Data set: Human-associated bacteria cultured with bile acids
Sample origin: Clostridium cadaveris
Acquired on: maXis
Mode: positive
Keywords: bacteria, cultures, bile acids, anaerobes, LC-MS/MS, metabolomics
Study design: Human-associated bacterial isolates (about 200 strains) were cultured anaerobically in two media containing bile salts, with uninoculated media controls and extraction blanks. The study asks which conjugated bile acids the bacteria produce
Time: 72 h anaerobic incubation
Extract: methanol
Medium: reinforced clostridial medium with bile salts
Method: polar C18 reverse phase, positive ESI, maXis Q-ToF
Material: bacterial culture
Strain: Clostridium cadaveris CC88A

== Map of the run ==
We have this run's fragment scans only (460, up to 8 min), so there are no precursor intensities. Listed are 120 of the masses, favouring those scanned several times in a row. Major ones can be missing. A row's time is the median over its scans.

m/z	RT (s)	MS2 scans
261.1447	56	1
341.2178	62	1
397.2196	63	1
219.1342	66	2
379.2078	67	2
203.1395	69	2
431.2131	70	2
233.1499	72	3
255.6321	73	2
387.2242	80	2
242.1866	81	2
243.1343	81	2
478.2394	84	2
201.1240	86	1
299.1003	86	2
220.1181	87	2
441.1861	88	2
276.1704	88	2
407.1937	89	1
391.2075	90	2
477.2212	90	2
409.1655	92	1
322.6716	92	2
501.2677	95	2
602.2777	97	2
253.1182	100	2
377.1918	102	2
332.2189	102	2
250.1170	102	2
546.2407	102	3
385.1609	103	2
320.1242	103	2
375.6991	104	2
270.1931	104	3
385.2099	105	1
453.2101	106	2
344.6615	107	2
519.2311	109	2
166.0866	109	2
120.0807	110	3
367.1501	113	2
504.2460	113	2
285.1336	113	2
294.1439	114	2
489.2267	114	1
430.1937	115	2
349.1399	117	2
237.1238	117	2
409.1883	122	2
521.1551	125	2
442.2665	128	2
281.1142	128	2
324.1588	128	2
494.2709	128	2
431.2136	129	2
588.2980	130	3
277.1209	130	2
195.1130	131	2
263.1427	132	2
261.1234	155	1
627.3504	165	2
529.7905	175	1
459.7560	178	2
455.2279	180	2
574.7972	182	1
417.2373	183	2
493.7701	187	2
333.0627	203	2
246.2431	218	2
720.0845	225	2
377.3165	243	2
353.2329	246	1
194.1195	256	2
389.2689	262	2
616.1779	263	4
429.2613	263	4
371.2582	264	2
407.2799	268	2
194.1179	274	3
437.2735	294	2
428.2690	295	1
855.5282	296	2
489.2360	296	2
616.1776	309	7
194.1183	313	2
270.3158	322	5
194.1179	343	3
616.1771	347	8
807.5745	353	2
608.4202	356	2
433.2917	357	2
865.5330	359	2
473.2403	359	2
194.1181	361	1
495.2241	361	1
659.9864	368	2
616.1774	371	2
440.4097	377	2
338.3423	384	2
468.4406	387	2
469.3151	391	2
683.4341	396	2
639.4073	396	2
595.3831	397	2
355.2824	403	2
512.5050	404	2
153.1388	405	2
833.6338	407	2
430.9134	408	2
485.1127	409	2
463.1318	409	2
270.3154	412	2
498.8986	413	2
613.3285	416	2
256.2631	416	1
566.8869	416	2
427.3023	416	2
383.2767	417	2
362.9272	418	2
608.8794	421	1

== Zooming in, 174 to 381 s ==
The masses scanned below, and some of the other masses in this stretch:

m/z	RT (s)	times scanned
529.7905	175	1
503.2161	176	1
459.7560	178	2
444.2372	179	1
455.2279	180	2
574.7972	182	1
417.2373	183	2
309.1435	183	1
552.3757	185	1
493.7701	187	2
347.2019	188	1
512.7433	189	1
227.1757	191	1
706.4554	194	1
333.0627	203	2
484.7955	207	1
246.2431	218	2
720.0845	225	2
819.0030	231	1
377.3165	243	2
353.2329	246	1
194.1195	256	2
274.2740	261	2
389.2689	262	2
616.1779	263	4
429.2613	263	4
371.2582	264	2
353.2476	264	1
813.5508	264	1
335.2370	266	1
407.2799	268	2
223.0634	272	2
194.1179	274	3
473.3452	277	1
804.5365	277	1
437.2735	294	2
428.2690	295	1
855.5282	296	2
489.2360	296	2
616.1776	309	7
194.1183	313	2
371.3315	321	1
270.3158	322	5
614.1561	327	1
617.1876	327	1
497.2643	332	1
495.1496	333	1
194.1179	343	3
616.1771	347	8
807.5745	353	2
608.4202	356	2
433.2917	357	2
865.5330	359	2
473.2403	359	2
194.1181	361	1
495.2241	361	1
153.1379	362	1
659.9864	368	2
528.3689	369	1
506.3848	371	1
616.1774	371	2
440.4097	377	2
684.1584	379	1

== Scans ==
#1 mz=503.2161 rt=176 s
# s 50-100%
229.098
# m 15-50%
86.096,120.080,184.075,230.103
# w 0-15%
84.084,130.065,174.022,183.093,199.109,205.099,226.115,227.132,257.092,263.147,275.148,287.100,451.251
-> By mass alone: 130.065 C9H8N+, 86.096 C5H12N+.

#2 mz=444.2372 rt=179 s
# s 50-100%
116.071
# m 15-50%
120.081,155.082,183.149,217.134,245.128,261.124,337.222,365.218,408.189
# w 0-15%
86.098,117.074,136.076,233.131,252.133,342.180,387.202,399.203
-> By mass alone: 155.082 C7H11N2O2+, 136.076 C8H10NO+, 120.081 C8H10N+, 116.071 C5H10NO2+.

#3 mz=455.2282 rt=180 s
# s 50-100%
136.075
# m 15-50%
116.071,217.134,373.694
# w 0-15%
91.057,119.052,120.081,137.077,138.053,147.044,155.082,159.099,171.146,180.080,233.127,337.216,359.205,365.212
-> By mass alone: 155.082 C7H11N2O2+, 120.081 C8H10N+, 116.071 C5H10NO2+.

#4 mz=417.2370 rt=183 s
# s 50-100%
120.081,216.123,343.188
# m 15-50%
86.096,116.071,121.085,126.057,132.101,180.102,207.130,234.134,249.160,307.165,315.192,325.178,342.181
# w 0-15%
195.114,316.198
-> By mass alone: 120.081 C8H10N+, 116.071 C5H10NO2+.

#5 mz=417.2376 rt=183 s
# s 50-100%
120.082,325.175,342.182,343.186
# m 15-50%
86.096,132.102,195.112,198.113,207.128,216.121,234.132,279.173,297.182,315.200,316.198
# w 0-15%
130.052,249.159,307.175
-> By mass alone: 132.102 C6H14NO2+, 86.096 C5H12N+.

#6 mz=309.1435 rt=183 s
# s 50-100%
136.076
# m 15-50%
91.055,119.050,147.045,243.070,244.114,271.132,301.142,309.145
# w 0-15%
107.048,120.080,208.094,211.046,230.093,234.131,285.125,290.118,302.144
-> By mass alone: 136.076 C8H10NO+, 120.080 C8H10N+.

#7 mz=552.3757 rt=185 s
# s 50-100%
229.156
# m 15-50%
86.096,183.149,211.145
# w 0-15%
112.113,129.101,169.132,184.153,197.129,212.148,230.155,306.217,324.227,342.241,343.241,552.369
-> C28H50N5O6+; most likely C28H49N5O6 as [M+H]+. No structure assigned.
Annotated peaks: 86.096 C5H12N+ | 112.113 C7H14N+ | 183.149 C10H19N2O+ | 197.129 C10H17N2O2+ | 211.145 C11H19N2O2+ | 229.156 C11H21N2O3+
Possible structures for C28H49N5O6 [M+H]+ (probability): CC(C)CC(N)C(=O)N1CCCC1C(=O)NC(CC(C)C)C(=O)N1CCCC1C(=O)NC(CC(C)C)C(=O)O (0.33) | CCC(C)C(N)C(=O)N1CCCC1C(=O)NC(C(=O)N1CCCC1C(=O)NC(C(=O)O)C(C)CC)C(C)CC (in silico) (0.10) | none of these (0.57)

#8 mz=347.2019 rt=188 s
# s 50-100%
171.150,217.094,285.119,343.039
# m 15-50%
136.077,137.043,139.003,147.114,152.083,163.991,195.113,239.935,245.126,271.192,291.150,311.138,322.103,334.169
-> By mass alone: 171.150 C9H19N2O+.

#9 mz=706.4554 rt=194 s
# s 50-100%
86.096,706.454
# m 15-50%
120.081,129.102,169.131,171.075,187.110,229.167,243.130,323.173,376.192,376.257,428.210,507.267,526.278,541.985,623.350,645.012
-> By mass alone: 120.081 C8H10N+, 86.096 C5H12N+.

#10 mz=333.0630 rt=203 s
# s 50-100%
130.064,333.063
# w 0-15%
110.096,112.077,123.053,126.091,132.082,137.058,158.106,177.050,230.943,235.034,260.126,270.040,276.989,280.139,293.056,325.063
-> Tentatively Sulfadimethoxine, COc1cc(NS(=O)(=O)c2ccc(N)cc2)nc(OC)n1 (C12H14N4O4S, [M+Na]+). Class: Benzene and substituted derivatives. Another ion of the same compound would help confirm this.
Annotated peaks: 110.096 C7H12N+ | 123.053 C4H8N2NaO+ | 126.091 C7H12NO+ | 130.064 C9H8N+ | 132.082 C9H10N+ | 137.058 C6H10NaO2+ | 293.056 C11H14N2NaO4S+ (CN2 lost) | 333.063 C12H14N4NaO4S+ precursor

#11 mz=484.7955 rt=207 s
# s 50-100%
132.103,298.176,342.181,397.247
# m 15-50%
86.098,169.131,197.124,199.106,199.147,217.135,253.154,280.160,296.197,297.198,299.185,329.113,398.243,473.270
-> By mass alone: 132.103 C6H14NO2+.

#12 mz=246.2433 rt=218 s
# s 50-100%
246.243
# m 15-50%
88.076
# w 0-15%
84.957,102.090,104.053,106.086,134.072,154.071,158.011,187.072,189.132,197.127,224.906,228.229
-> The ion is C14H32NO2+.

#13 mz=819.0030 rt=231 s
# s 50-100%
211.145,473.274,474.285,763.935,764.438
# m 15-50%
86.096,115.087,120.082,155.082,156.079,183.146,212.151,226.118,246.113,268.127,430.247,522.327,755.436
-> By mass alone: 155.082 C7H11N2O2+, 115.087 C5H11N2O+, 86.096 C5H12N+.

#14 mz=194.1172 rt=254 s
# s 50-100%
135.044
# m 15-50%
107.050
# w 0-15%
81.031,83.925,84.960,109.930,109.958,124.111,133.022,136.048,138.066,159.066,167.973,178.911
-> The ion is C11H16NO2+. A better scan would help confirm this.
Annotated peaks: 107.050 C7H7O+ (C4H9NO lost) | 135.044 C8H7O2+ (C3H9N lost)
Possible structures (probability): (4-carboxyphenyl)methyl-trimethylazanium, C[N+](C)(C)Cc1ccc(C(=O)O)cc1 as [M]+ (0.11) | 2-phenyl-2-(trimethylazaniumyl)acetate, C[N+](C)(C)C(C(=O)[O-])c1ccccc1 as [M+H]+ (0.03) | C[N+](C)(C)CC(=O)c1ccc(O)cc1 as [M]+ (in silico) (0.03) | none of these (0.83)

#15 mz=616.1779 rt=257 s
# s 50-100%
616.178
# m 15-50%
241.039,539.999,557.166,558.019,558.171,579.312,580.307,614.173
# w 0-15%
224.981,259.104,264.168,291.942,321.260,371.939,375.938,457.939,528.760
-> Unassigned.

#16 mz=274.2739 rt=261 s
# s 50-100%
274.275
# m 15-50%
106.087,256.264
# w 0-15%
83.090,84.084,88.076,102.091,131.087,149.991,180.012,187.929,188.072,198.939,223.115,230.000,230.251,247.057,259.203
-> Tentatively Lauryldiethanolamine, CCCCCCCCCCCCN(CCO)CCO or a related isomer (C16H35NO2, [M+H]+).
Annotated peaks: 88.076 C4H10NO+ | 102.091 C5H12NO+ | 106.087 C4H12NO2+ | 256.264 C16H34NO+ (H2O lost) | 274.275 C16H36NO2+ precursor

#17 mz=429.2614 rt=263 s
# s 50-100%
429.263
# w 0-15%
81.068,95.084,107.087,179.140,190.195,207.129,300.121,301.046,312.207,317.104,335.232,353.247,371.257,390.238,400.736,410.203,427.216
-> Tentative composition C24H38NaO5+.

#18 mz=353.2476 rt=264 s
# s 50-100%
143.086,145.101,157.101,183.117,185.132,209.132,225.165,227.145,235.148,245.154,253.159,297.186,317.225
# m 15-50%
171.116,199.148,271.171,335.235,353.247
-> The ion is C24H33O2+.
Annotated peaks: 143.086 C11H11+ | 145.101 C11H13+ | 157.101 C12H13+ | 183.117 C14H15+ | 185.132 C14H17+ | 199.148 C15H19+ | 209.132 C16H17+ | 225.165 C17H21+ | 235.148 C18H19+ | 245.154 C16H21O2+ | 253.159 C18H21O+ | 297.186 C20H25O2+ (C4H8 lost) | 353.247 C24H33O2+ precursor

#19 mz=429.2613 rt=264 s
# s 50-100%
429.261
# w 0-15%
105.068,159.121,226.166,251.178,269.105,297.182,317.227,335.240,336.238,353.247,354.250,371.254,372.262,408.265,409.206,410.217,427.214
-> Tentative composition C24H38NaO5+. A better scan would help confirm this.

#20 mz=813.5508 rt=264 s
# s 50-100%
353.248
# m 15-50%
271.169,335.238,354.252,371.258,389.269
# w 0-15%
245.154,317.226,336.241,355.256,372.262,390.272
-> The ion is C48H77O10+.
Annotated peaks: 245.154 C16H21O2+ | 271.169 C18H23O2+ | 317.226 C24H29+ | 335.238 C24H31O+ | 353.248 C24H33O2+ | 371.258 C24H35O3+ | 389.269 C24H37O4+

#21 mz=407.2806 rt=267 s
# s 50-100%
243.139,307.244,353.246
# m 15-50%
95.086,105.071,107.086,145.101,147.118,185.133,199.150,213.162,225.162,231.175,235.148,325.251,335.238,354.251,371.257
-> The ion is C24H39O5+. A better scan would help confirm this.

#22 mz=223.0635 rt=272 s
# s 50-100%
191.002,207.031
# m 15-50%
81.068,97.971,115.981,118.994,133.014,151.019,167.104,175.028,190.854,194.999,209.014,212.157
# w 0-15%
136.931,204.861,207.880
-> Tentative composition C9H19S3+. A better scan would help confirm this. Much of the strong signal is not assigned to this ion.

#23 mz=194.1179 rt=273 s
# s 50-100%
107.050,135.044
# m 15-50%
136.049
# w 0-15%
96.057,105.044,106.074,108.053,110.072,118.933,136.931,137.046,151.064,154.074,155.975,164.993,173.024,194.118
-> The ion is C11H16NO2+. A better scan would help confirm this.
Annotated peaks: 107.050 C7H7O+ (C4H9NO lost) | 135.044 C8H7O2+ (C3H9N lost) | 194.118 C11H16NO2+ precursor

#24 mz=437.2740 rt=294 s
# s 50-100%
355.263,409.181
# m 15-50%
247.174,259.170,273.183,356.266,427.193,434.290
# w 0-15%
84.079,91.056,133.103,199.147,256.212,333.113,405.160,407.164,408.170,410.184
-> Tentative composition C25H41O4S+. A better scan would help confirm this. Much of the strong signal is not assigned to this ion.

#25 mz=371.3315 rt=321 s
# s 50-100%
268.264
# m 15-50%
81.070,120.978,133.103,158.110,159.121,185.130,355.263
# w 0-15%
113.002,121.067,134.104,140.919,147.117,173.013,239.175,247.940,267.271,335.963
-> By mass alone: 147.117 C11H15+, 81.070 C6H9+.

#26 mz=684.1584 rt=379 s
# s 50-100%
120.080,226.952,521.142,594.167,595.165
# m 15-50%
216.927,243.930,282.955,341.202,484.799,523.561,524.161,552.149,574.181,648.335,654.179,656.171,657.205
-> By mass alone: 120.080 C8H10N+.

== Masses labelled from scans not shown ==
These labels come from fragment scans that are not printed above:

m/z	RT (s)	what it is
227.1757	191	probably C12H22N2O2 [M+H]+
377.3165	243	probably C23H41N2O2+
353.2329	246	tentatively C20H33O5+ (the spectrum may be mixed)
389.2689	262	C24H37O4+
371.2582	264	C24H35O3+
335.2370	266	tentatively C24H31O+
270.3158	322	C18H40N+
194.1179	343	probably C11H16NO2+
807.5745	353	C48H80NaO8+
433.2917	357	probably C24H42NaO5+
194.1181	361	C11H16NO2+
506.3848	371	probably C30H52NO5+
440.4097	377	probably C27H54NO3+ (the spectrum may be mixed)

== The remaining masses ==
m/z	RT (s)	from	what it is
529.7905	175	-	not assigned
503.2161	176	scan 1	not assigned
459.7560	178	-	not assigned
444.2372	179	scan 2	not assigned
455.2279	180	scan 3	not assigned
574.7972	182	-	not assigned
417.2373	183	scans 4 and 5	not assigned
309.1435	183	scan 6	not assigned
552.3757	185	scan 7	probably C28H49N5O6 [M+H]+
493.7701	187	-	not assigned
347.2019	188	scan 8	not assigned
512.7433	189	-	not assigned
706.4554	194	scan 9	not assigned
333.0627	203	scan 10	tentatively Sulfadimethoxine, C12H14N4O4S [M+Na]+, often an added standard
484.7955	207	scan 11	not assigned
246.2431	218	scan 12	probably C14H32NO2+
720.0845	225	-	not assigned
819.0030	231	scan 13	not assigned
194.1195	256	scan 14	probably C11H16NO2+
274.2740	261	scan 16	tentatively Lauryldiethanolamine or an isomer, C16H35NO2 [M+H]+, usually a lab contaminant
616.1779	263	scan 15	not assigned
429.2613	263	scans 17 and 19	tentatively C24H38NaO5+
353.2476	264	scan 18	C24H33O2+
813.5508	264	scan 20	C48H77O10+
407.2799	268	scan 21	probably C24H39O5+
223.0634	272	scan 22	tentatively C9H19S3+ (the spectrum may be mixed)
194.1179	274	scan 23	probably C11H16NO2+
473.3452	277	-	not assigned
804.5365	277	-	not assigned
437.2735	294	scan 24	tentatively C25H41O4S+ (the spectrum may be mixed)
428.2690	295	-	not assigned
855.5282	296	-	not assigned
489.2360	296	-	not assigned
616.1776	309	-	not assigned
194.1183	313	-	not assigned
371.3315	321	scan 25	not assigned
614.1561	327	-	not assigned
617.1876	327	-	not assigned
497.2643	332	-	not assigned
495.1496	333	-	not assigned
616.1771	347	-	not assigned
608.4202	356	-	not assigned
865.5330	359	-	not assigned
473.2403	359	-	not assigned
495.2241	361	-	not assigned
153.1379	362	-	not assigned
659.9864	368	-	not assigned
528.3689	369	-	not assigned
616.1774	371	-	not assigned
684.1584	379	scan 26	not assigned